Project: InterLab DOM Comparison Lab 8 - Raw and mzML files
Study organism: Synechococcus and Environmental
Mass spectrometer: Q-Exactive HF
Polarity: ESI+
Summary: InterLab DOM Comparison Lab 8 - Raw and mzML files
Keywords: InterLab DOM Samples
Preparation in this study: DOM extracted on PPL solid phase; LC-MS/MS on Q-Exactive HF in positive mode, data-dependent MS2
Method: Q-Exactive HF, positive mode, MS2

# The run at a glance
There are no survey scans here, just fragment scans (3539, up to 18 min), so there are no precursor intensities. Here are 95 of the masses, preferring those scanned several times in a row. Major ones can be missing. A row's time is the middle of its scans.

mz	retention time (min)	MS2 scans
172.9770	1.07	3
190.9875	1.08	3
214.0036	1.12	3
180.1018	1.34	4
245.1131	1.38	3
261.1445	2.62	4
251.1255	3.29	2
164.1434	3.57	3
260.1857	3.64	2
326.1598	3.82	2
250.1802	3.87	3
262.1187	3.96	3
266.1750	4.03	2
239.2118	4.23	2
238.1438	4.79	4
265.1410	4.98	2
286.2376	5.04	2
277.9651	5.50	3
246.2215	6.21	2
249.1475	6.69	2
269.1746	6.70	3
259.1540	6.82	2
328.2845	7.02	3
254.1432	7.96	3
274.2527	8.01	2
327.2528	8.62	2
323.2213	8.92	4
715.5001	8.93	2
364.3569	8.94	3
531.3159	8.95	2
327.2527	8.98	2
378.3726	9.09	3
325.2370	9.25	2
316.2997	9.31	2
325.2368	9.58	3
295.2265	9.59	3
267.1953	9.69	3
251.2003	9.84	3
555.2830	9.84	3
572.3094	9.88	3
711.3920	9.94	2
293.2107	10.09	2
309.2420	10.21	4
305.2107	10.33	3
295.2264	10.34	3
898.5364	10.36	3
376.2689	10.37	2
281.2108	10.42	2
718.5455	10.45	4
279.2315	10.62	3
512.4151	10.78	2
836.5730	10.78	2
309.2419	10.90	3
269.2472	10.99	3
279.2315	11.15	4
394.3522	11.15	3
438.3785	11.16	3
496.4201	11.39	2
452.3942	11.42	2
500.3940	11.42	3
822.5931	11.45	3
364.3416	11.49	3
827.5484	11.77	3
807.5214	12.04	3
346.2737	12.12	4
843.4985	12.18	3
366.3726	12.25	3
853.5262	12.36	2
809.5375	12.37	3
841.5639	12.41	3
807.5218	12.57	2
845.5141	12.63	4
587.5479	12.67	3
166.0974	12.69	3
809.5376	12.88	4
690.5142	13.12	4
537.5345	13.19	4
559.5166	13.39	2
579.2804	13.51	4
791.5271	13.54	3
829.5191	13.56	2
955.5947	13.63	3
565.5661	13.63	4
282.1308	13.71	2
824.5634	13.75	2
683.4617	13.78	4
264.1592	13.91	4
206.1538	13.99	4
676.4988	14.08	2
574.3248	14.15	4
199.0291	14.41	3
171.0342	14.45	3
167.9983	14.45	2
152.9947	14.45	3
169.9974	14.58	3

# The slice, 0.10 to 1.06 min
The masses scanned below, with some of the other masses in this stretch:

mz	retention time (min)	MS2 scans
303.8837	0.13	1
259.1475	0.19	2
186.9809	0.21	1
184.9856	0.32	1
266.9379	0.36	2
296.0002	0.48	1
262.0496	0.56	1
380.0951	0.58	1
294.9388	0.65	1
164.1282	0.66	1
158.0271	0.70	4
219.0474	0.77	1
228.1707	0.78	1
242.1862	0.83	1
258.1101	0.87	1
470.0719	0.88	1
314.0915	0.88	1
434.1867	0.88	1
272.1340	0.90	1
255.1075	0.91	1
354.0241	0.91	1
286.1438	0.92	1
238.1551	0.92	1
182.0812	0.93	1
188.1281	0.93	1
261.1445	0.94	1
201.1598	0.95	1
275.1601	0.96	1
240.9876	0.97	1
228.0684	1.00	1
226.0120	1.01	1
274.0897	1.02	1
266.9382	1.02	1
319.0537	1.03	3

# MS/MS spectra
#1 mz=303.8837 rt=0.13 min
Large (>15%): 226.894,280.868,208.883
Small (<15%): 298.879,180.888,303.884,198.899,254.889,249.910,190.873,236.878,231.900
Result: Likely inorganic or metal-containing ion. Confidence 0.80.

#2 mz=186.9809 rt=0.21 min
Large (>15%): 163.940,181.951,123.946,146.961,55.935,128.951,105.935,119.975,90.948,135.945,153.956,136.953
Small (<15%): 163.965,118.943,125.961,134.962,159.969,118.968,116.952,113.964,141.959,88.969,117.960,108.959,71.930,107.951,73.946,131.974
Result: Likely inorganic or metal-containing ion. Confidence 0.80.

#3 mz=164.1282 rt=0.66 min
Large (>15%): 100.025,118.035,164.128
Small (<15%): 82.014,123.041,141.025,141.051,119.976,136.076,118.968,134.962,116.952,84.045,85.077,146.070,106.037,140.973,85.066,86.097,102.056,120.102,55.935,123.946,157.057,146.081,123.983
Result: Ion formula probably C7H18NO3+. Much of the strong signal is not assigned to this ion.

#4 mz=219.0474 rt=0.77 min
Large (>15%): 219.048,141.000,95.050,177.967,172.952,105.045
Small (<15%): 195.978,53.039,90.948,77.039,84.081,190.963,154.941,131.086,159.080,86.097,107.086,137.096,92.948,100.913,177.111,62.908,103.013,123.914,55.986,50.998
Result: [M+H]+ of C12H10O2S: Diphenylsulfone, O=S(=O)(c1ccccc1)c1ccccc1, or an isomer much like it. Confidence 0.94.
Candidates for C12H10O2S [M+H]+, with the chance of each:
  Diphenylsulfone, O=S(=O)(c1ccccc1)c1ccccc1 0.45
  other 0.55
Fragment ions:
  53.039 = C4H5+
  77.039 = C6H5+
  95.050 = C6H7O+
  131.086 = C10H11+ loss of C2O2S
  141.000 = C6H5O2S+ loss of C6H6
  159.080 = C11H11O+ loss of COS
  219.048 = C12H11O2S+ (precursor)

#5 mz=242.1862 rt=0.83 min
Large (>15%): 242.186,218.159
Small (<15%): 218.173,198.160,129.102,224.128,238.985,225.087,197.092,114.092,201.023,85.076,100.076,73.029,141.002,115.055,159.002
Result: Ion formula probably C12H24N3O2+. The call may need more than this one scan.

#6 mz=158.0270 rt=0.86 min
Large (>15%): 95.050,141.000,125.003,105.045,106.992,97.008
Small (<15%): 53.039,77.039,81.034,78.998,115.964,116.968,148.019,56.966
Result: Composition C6H8NO2S+; not identified further. Confidence 1.00. Class: Benzene and substituted derivatives.
Fragment ions:
  53.039 = C4H5+
  77.039 = C6H5+ loss of H3NO2S
  95.050 = C6H7O+ loss of HNOS
  141.000 = C6H5O2S+ loss of NH3

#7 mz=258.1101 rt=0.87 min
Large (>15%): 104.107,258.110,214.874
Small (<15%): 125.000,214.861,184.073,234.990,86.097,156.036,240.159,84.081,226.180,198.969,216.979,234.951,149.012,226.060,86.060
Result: Composition C8H21NO6P+; not identified further. Confidence 0.99. Class: Glycerophospholipids.
Fragment ions:
  86.097 = C5H12N+
  104.107 = C5H14NO+
  125.000 = C2H6O4P+
  184.073 = C5H15NO4P+ loss of C3H6O2
  258.110 = C8H21NO6P+ (precursor)

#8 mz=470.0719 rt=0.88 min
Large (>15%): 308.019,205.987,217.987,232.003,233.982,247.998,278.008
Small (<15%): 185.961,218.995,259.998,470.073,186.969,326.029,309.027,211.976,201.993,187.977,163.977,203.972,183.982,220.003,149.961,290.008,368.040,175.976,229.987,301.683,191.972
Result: No annotation.

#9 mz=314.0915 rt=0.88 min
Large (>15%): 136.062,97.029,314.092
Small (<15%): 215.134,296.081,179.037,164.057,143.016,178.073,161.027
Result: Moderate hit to 5'-Deoxy-5'-(methylsulfinyl)adenosine, CS(=O)CC1OC(n2cnc3c(N)ncnc32)C(O)C1O; C11H15N5O4S as [M+H]+. The formula is firmer than the structure.
Fragment ions:
  97.029 = C5H5O2+
  136.062 = C5H6N5+
  143.016 = C6H7O2S+
  164.057 = C6H6N5O+
  178.073 = C7H8N5O+
  314.092 = C11H16N5O4S+ (precursor)

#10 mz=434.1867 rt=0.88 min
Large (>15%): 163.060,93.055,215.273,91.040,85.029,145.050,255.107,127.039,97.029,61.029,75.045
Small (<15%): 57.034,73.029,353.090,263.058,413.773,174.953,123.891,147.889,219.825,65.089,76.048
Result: Ion C15H32NO13+, likely [M+NH4]+ of C15H28O13; structure open. Confidence 0.96.
Candidates for C15H28O13 [M+NH4]+, with the chance of each:
  OCC(O)COC1OC(COC2OC(CO)C(O)C(O)C2O)C(O)C(O)C1O 0.09
  OCC1OC(OCC(O)COC2OC(CO)C(O)C(O)C2O)C(O)C(O)C1O 0.05
  2-(D-glucopyranosyloxy)-3-hydroxypropyl D-galactopyranoside, OCC(COC1OC(CO)C(O)C(O)C1O)OC1OC(CO)C(O)C(O)C1O 0.04
  other 0.82
Fragment ions:
  57.034 = C3H5O+
  61.029 = C2H5O2+
  73.029 = C3H5O2+
  75.045 = C3H7O2+
  85.029 = C4H5O2+
  91.040 = C3H7O3+
  93.055 = C3H9O3+
  97.029 = C5H5O2+
  127.039 = C6H7O3+
  145.050 = C6H9O4+
  163.060 = C6H11O5+

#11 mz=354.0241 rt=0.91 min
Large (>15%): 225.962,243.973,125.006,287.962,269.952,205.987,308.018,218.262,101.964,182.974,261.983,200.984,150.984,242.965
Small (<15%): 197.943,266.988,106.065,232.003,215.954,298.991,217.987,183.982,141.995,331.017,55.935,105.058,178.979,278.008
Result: Likely inorganic or metal-containing ion. Confidence 0.65.

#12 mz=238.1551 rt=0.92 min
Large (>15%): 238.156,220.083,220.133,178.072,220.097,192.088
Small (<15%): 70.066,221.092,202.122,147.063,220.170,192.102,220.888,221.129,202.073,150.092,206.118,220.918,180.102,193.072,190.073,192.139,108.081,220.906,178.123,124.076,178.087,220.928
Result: Losses from the precursor: NH3 to 221.129.

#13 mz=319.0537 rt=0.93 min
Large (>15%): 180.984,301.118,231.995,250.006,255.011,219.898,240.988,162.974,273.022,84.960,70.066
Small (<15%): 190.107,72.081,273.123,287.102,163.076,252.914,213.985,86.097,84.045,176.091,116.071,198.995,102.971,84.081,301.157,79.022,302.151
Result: No annotation.

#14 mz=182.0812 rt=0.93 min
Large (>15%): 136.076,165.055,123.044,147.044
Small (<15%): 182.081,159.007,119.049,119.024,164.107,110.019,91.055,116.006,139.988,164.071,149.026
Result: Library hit: Tyrosine; C9H11NO3; [M+H]+; c1cc(O)ccc1CC(N)C(=O)O. Class: Organic acids and derivatives / Carboxylic acids and derivatives.
Fragment ions:
  91.055 = C7H7+ loss of C2H5NO3
  119.049 = C8H7O+ loss of CH5NO2
  123.044 = C7H7O2+ loss of C2H5NO
  136.076 = C8H10NO+ loss of CH2O2
  147.044 = C9H7O2+ loss of H2O + NH3
  165.055 = C9H9O3+ loss of NH3
  182.081 = C9H12NO3+ (precursor)

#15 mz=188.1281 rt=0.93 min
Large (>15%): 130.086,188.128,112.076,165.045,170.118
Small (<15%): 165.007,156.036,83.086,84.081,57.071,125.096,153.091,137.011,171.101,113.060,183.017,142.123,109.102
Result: Ion C9H18NO3+, likely [M+H]+ of C9H17NO3; structure open. Confidence 0.84.
Fragment ions:
  57.071 = C4H9+
  83.086 = C6H11+
  84.081 = C5H10N+
  112.076 = C6H10NO+ loss of C3H8O2
  125.096 = C8H13O+ loss of CH5NO2
  130.086 = C6H12NO2+ loss of C3H6O
  170.118 = C9H16NO2+ loss of H2O
  188.128 = C9H18NO3+ (precursor)

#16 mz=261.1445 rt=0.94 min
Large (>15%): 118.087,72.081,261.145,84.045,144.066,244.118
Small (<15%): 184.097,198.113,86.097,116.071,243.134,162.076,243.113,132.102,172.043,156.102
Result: Composition C11H21N2O5+; not identified further. Confidence 1.00. Class: Carboxylic acids and derivatives.
Fragment ions:
  72.081 = C4H10N+
  84.045 = C4H6NO+
  86.097 = C5H12N+
  116.071 = C5H10NO2+
  118.087 = C5H12NO2+
  144.066 = C6H10NO3+
  184.097 = C9H14NO3+ loss of C2H7NO2
  198.113 = C10H16NO3+ loss of CH5NO2
  243.134 = C11H19N2O4+ loss of H2O
  244.118 = C11H18NO5+ loss of NH3
  261.145 = C11H21N2O5+ (precursor)

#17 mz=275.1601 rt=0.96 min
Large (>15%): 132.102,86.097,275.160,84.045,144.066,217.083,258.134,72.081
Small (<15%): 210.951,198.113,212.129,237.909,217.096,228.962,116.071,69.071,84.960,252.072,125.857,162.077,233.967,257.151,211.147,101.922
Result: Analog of gamma-Glutamylleucine (CC(C)CC(NC(=O)CCC(N)C(=O)O)C(=O)O); mass difference +14.0157, +CH2. (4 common, 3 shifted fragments) Likely C12H22N2O5, observed as [M+H]+. Probably one more CH2 (methylated form or homolog); the site is not known. The formula is firmer than the structure.
Fragment ions:
  84.045 = C4H6NO+
  86.097 = C5H12N+
  116.071 = C5H10NO2+
  132.102 = C6H14NO2+
  144.066 = C6H10NO3+
  198.113 = C10H16NO3+ loss of C2H7NO2
  212.129 = C11H18NO3+ loss of CH5NO2
  258.134 = C12H20NO5+ loss of NH3
  275.160 = C12H23N2O5+ (precursor)

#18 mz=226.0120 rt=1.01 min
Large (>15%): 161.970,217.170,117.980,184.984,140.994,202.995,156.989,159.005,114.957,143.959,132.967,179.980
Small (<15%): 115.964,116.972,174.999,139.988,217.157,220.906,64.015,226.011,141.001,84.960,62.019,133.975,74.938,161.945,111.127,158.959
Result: Likely inorganic or metal-containing ion. Confidence 0.80.

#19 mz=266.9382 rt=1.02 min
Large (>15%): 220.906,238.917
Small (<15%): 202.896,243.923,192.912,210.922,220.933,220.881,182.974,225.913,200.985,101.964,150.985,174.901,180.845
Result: Likely inorganic or metal-containing ion. Confidence 0.80.

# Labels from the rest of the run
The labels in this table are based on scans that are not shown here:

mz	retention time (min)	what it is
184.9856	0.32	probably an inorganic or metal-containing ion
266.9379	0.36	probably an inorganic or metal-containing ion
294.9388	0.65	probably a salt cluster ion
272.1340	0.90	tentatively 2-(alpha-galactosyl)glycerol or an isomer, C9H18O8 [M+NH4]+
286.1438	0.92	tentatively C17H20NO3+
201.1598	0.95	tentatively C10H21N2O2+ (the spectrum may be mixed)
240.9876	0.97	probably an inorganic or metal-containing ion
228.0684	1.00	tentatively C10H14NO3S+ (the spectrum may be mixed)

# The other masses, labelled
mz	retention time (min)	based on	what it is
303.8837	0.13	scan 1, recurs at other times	probably an inorganic or metal-containing ion (perhaps background, or a peak's tail)
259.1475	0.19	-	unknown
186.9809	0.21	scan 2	probably an inorganic or metal-containing ion
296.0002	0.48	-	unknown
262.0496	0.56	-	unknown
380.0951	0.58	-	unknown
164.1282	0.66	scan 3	tentatively C7H18NO3+ (the spectrum may be mixed)
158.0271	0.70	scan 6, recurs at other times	C6H8NO2S+ (perhaps background, or a peak's tail)
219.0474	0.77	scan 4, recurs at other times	Diphenylsulfone or an isomer, C12H10O2S [M+H]+, usually a lab contaminant (perhaps background, or a peak's tail)
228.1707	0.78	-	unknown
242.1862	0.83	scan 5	tentatively C12H24N3O2+
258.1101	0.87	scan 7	C8H21NO6P+
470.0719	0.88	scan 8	unknown
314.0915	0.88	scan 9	tentatively 5'-Deoxy-5'-(methylsulfinyl)adenosine or an isomer, C11H15N5O4S [M+H]+
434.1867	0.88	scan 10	probably C15H28O13 [M+NH4]+
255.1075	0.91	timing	probably [M+H]+ of the molecule that gives 272.1340 (tentatively 2-(alpha-galactosyl)glycerol or an isomer)
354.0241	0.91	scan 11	probably an inorganic or metal-containing ion
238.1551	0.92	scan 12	unknown
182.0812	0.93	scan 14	putatively Tyrosine, C9H11NO3 [M+H]+
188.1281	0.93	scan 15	probably C9H17NO3 [M+H]+
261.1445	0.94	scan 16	C11H21N2O5+
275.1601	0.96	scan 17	probably C12H22N2O5 [M+H]+
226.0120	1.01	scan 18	probably an inorganic or metal-containing ion
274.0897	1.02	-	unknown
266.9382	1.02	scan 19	probably an inorganic or metal-containing ion
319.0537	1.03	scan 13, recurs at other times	unknown (perhaps background, or a peak's tail)

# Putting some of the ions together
- At 0.90 min, 2 masses probably come from one molecule, tentatively 2-(alpha-galactosyl)glycerol or an isomer (C9H18O8): 272.1340 [M+NH4]+ and 255.1075 [M+H]+.